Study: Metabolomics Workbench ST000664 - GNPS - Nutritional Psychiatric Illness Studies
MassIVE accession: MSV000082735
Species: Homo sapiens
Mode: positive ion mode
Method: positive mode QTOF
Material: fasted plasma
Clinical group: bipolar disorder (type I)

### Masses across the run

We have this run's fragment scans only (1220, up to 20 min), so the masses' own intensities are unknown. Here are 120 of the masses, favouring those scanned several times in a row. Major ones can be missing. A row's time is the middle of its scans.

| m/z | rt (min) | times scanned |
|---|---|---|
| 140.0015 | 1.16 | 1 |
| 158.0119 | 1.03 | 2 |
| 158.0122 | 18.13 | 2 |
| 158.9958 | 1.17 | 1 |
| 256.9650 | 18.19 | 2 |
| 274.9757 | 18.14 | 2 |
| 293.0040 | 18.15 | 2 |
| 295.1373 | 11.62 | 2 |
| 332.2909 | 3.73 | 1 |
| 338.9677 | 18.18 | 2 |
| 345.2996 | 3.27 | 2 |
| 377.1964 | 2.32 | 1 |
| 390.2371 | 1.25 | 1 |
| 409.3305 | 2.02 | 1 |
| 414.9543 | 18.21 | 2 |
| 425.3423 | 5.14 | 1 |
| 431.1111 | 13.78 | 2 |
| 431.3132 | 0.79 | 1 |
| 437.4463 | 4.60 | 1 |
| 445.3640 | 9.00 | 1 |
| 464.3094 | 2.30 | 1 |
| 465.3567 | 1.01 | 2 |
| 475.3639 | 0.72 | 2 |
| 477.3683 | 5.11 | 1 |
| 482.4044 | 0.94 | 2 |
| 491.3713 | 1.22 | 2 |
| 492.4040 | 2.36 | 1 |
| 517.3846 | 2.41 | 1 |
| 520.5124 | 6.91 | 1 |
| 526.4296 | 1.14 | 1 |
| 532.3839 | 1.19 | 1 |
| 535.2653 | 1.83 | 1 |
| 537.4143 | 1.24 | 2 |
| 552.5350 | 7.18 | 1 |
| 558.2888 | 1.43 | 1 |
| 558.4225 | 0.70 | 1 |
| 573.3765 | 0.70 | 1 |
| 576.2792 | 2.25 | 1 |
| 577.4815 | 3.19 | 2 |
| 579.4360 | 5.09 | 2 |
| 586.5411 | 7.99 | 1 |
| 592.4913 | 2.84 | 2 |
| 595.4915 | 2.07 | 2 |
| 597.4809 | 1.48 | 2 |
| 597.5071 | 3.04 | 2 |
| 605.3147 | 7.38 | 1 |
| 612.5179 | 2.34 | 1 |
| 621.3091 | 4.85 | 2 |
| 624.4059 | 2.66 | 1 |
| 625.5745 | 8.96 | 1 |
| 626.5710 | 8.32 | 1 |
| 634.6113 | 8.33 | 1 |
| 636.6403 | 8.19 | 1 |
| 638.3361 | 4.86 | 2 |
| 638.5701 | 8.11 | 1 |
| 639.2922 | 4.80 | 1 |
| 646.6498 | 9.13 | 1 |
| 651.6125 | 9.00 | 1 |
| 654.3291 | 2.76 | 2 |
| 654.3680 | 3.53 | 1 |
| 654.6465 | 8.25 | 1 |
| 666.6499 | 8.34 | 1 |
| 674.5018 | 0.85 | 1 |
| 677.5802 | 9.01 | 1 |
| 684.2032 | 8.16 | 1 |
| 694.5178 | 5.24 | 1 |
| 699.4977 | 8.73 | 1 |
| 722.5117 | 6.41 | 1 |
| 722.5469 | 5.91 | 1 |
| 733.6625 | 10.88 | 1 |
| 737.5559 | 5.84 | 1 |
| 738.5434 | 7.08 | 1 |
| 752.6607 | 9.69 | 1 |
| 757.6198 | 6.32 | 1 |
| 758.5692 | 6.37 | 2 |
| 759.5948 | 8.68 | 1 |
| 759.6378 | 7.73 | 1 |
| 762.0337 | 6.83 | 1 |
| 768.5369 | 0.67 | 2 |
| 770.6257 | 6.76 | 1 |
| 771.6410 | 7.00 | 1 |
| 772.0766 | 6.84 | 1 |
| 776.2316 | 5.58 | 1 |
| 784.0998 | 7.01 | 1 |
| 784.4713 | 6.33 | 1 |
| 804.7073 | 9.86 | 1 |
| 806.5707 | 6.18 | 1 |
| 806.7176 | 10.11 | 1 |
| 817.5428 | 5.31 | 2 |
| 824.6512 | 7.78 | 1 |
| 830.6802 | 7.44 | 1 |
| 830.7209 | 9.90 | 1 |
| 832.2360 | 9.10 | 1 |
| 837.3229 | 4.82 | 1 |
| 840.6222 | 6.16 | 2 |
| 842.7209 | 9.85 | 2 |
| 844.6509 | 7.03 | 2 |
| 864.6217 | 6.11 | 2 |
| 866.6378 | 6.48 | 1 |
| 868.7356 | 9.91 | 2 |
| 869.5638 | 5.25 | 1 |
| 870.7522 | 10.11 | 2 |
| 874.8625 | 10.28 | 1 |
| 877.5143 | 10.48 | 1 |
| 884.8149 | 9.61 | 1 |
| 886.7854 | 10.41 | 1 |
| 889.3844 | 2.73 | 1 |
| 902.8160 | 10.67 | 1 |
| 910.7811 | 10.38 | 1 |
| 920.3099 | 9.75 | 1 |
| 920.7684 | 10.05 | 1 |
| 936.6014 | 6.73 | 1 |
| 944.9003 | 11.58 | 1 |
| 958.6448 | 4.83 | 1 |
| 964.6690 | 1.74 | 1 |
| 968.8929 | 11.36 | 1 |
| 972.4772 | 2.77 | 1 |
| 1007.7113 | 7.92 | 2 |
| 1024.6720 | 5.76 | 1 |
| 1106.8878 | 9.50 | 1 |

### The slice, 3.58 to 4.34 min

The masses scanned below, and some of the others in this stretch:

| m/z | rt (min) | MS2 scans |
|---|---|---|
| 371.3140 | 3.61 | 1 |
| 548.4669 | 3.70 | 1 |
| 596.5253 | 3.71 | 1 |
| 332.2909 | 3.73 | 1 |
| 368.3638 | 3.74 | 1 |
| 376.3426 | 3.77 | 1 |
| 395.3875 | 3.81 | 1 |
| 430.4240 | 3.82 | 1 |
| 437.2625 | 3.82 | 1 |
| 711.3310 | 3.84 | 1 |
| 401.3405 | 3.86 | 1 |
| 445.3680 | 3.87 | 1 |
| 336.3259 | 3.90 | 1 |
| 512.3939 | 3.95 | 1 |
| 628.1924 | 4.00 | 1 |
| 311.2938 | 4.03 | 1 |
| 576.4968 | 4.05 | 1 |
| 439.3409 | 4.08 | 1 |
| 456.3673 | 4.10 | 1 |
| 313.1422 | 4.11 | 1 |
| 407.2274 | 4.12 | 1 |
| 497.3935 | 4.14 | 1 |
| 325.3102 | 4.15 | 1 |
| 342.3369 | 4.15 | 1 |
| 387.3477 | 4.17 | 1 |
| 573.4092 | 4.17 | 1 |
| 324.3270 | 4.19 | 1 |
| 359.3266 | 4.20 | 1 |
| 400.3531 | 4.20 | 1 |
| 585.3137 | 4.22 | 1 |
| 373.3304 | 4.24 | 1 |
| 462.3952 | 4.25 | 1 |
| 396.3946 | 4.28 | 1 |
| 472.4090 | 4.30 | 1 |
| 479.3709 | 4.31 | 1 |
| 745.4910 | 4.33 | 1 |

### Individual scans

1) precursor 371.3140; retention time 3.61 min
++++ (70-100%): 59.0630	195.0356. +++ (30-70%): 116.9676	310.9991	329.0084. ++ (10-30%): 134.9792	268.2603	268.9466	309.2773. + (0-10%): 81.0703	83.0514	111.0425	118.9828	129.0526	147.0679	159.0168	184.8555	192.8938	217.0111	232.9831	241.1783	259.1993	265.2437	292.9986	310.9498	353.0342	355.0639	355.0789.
Ion formula probably C22H43O4+. This spectrum alone may not be enough to confirm it. Some main peaks are unassigned, so the spectrum may be mixed.

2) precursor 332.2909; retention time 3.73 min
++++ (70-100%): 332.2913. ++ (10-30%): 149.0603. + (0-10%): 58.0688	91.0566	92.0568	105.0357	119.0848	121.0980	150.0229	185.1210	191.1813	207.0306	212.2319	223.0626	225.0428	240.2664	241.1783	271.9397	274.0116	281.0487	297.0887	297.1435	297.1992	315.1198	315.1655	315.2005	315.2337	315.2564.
Ion formula probably C20H39NNaO+. Another ion of the same compound would help confirm this.

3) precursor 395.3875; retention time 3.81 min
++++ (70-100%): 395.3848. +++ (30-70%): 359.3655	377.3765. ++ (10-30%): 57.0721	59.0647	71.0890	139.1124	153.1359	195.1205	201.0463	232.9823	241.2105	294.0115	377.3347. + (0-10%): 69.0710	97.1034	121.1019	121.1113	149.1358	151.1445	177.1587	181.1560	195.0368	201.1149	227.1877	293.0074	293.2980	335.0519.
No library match. No confident formula. Mass differences fit H2O to 377.3765. Low-mass fragments fit 139.1124 C9H15O+, 121.1019 C9H13+, 69.0710 C5H9+.

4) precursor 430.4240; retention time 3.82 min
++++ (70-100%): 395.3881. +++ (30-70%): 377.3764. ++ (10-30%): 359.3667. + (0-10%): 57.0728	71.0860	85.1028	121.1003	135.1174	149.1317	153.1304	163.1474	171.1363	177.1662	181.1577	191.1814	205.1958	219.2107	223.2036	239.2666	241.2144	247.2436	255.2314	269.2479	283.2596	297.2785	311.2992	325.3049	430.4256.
C26H56NO3+; most likely C26H52O3 as [M+NH4]+. No structure assigned. Likely class: Fatty Acyls.
Fragment ions: 359.3667 C26H47+; 377.3764 C26H49O+; 395.3881 C26H51O2+; 430.4256 C26H56NO3+ (precursor)
Candidates for C26H52O3 [M+NH4]+, with the chance of each: 16-hydroxyhexacosanoic acid, CCCCCCCCCCC(O)CCCCCCCCCCCCCCC(=O)O: 0.05; 17-hydroxyhexacosanoic acid, CCCCCCCCCC(O)CCCCCCCCCCCCCCCC(=O)O: 0.04; 15-hydroxyhexacosanoic acid, CCCCCCCCCCCC(O)CCCCCCCCCCCCCC(=O)O: 0.04; 14-hydroxyhexacosanoic acid, CCCCCCCCCCCCC(O)CCCCCCCCCCCCC(=O)O: 0.04; 20-hydroxyhexacosanoic acid, CCCCCCC(O)CCCCCCCCCCCCCCCCCCC(=O)O: 0.04; something else: 0.79

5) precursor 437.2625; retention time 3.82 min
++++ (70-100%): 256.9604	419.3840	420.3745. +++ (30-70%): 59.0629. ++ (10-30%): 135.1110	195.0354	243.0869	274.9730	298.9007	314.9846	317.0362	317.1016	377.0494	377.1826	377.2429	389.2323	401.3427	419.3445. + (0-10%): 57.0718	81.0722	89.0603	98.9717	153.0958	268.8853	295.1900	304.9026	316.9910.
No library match. No confident formula. Mass differences fit C2H4O2 to 377.2429. Low-mass fragments fit 89.0603 C4H9O2+.

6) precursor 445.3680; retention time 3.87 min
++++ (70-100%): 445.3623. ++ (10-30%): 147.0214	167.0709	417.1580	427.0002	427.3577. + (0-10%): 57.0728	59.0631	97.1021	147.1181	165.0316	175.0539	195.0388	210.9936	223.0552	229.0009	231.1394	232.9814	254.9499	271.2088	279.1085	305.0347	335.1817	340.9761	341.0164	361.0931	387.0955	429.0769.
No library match. No confident formula. Mass differences fit H2O to 427.3577. Low-mass fragments fit 97.1021 C7H13+.

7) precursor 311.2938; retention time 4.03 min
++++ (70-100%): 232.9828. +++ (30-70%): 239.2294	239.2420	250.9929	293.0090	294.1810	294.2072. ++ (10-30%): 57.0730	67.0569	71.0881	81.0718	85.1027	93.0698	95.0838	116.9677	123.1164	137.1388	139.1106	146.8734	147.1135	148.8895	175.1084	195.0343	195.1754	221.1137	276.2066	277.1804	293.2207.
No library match. No confident formula. Low-mass fragments fit 123.1164 C9H15+, 93.0698 C7H9+.

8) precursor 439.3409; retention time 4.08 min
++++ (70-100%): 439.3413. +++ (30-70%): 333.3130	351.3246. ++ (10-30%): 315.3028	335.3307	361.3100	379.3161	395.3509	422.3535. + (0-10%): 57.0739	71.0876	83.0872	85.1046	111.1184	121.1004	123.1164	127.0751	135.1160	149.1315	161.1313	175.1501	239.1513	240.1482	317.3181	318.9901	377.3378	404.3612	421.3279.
Ion formula probably C26H47O5+. This scan alone may not settle the call.

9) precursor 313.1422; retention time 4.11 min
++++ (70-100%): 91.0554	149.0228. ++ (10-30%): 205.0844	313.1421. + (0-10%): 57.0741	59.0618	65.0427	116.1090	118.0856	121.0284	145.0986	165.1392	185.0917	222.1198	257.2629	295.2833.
Likely Benzyl butyl phthalate, CCCCOC(=O)c1ccccc1C(=O)OCc1ccccc1 or a close isomer (C19H20O4, [M+H]+). This scan alone may not settle the call.
Fragment ions: 91.0554 C7H7+; 149.0228 C8H5O3+; 313.1421 C19H21O4+ (precursor)

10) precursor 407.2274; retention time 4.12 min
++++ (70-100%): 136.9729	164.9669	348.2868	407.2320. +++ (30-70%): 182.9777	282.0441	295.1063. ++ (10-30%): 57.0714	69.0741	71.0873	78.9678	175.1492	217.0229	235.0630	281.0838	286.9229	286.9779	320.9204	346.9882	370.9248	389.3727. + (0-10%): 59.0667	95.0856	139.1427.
Tentatively CCCCC(CC)COC(=O)CSSCC(=O)OCC(CC)CCCC (C20H38O4S2, [M+H]+).

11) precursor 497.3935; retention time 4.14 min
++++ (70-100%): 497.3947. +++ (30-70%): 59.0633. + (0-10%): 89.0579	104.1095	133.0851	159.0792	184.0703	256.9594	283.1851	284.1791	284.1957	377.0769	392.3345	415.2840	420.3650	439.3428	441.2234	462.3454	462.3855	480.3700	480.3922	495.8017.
The ion is C28H53N2O5+. Another ion of the same compound would help confirm this.

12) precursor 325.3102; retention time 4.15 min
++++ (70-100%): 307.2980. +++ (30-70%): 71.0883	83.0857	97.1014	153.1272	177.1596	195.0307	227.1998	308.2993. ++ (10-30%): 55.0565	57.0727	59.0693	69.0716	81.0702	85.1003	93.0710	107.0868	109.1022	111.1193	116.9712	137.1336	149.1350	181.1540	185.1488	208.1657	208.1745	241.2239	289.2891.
The ion is C21H41O2+.

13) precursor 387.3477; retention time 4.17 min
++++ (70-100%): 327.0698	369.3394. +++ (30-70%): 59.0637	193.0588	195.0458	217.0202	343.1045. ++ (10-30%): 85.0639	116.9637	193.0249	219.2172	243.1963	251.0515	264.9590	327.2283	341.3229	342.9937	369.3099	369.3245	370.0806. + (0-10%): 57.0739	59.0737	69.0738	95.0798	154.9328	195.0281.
Ion formula probably C23H47O4+. This scan alone may not settle the call.

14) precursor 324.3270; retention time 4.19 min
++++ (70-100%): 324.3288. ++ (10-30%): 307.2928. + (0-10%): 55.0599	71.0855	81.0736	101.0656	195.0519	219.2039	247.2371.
Ion formula probably C21H42NO+. This scan alone may not settle the call.

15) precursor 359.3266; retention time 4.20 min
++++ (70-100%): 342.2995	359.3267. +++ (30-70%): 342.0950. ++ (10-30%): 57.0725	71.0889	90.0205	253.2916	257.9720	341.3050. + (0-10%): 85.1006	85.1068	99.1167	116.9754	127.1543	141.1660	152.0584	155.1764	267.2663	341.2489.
C20H43N2O3+; most likely C20H39NO3 as [M+NH4]+. No structure assigned.

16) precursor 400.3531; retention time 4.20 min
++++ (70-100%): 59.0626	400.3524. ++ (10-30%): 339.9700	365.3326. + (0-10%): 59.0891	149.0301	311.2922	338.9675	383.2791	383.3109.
Ion formula probably C22H46N3O3+. Another ion of the same compound would help confirm this.

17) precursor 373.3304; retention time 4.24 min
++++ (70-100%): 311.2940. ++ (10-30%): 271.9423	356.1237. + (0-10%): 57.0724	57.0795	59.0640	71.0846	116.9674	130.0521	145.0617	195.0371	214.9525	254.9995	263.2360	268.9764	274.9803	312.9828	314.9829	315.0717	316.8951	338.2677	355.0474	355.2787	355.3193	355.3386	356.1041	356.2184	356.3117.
Tentatively 2-(2-hydroxyethoxy)ethyl octadecanoate, CCCCCCCCCCCCCCCCCC(=O)OCCOCCO or a related isomer (C22H44O4, [M+H]+).
Fragment ions: 311.2940 C20H39O2+; 355.3193 C22H43O3+

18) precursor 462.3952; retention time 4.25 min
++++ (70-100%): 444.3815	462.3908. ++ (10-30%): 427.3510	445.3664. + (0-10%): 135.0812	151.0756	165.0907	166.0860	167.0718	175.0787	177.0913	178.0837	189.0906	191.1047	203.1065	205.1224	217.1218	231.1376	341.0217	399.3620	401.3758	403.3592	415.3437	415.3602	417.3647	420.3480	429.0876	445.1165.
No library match. Candidate ion formulas, none certain: C29H52NO3+, score 0.88. Top candidate: [M+H]+ of C29H51NO3. Under C29H52NO3+: assigned product ions: 445.3664 C29H49O3+, 444.3815 C29H50NO2+, 403.3592 C27H47O2+, 399.3620 C28H47O+, 203.1065 C13H15O2+, 166.0860 C9H12NO2+, 165.0907 C10H13O2+, 151.0756 C9H11O2+.

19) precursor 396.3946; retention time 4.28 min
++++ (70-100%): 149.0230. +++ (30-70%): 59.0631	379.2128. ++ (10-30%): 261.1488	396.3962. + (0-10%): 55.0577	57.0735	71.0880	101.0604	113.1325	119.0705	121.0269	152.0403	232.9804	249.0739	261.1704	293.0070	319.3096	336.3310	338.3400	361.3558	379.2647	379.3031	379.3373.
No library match. No confident formula. Low-mass fragments fit 113.1325 C8H17+, 101.0604 C5H9O2+.

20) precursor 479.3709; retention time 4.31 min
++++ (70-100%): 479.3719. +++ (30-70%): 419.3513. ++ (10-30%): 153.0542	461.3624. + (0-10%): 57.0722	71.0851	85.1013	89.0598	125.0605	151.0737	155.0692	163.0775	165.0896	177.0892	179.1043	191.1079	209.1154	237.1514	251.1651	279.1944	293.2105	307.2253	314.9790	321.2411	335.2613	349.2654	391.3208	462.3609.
C29H51O5+; most likely C29H50O5 as [M+H]+. No structure assigned.
Fragment ions: 71.0851 C5H11+; 85.1013 C6H13+; 125.0605 C7H9O2+; 153.0542 C8H9O3+; 191.1079 C12H15O2+; 251.1651 C15H23O3+; 279.1944 C17H27O3+; 293.2105 C18H29O3+; 307.2253 C19H31O3+; 321.2411 C20H33O3+; 391.3208 C25H43O3+; 419.3513 C27H47O3+; 461.3624 C29H49O4+; 479.3719 C29H51O5+ (precursor)

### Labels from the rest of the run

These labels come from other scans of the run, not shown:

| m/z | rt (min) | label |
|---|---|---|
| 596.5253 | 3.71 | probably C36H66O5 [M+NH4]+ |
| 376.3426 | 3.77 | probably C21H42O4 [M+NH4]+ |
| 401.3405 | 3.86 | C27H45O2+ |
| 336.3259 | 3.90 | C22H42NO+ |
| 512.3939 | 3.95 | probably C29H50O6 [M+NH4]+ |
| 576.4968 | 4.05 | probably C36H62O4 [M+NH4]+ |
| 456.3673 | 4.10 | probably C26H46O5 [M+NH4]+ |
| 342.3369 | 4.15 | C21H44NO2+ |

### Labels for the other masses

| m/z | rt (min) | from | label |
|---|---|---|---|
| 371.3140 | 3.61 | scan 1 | tentatively C22H43O4+ (the spectrum may be mixed) |
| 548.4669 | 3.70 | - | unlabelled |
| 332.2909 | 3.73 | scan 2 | tentatively C20H39NNaO+ |
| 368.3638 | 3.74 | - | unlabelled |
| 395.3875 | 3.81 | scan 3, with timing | probably [M+H-H2O]+ of the molecule that gives 430.4240 (C26H52O3) |
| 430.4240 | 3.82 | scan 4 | probably C26H52O3 [M+NH4]+ |
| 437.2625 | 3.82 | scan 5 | unlabelled |
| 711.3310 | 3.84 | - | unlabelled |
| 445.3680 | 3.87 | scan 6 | unlabelled |
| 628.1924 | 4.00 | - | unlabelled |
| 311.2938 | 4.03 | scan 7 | unlabelled |
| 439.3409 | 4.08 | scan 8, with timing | probably [M+H]+ of the molecule that gives 456.3673 (C26H46O5) |
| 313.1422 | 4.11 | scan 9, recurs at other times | likely Benzyl butyl phthalate or an isomer, C19H20O4 [M+H]+, usually a lab contaminant (perhaps background, or a peak's tail) |
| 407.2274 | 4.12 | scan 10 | tentatively CCCCC(CC)COC(=O)CSSCC(=O)OCC(CC)CCCC, C20H38O4S2 [M+H]+, usually a lab contaminant |
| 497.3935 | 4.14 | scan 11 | probably C28H53N2O5+ |
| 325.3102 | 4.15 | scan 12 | probably C21H41O2+ |
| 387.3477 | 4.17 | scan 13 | tentatively C23H47O4+ |
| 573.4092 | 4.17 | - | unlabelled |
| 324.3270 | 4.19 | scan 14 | tentatively C21H42NO+ |
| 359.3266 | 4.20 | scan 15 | probably C20H39NO3 [M+NH4]+ |
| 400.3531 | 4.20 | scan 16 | tentatively C22H46N3O3+ |
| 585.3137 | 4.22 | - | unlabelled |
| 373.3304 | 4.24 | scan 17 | tentatively 2-(2-hydroxyethoxy)ethyl octadecanoate or an isomer, C22H44O4 [M+H]+, usually a lab contaminant |
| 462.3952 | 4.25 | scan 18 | unlabelled |
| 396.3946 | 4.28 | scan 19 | unlabelled |
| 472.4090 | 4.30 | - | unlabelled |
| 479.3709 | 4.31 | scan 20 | probably C29H50O5 [M+H]+ |
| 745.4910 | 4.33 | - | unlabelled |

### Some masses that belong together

- At 3.82 min, 2 masses probably come from one molecule, C26H52O3: 430.4240 [M+NH4]+ and 395.3875 [M+H-H2O]+.
- At 4.10 min, 2 masses probably come from one molecule, C26H46O5: 456.3673 [M+NH4]+ and 439.3409 [M+H]+.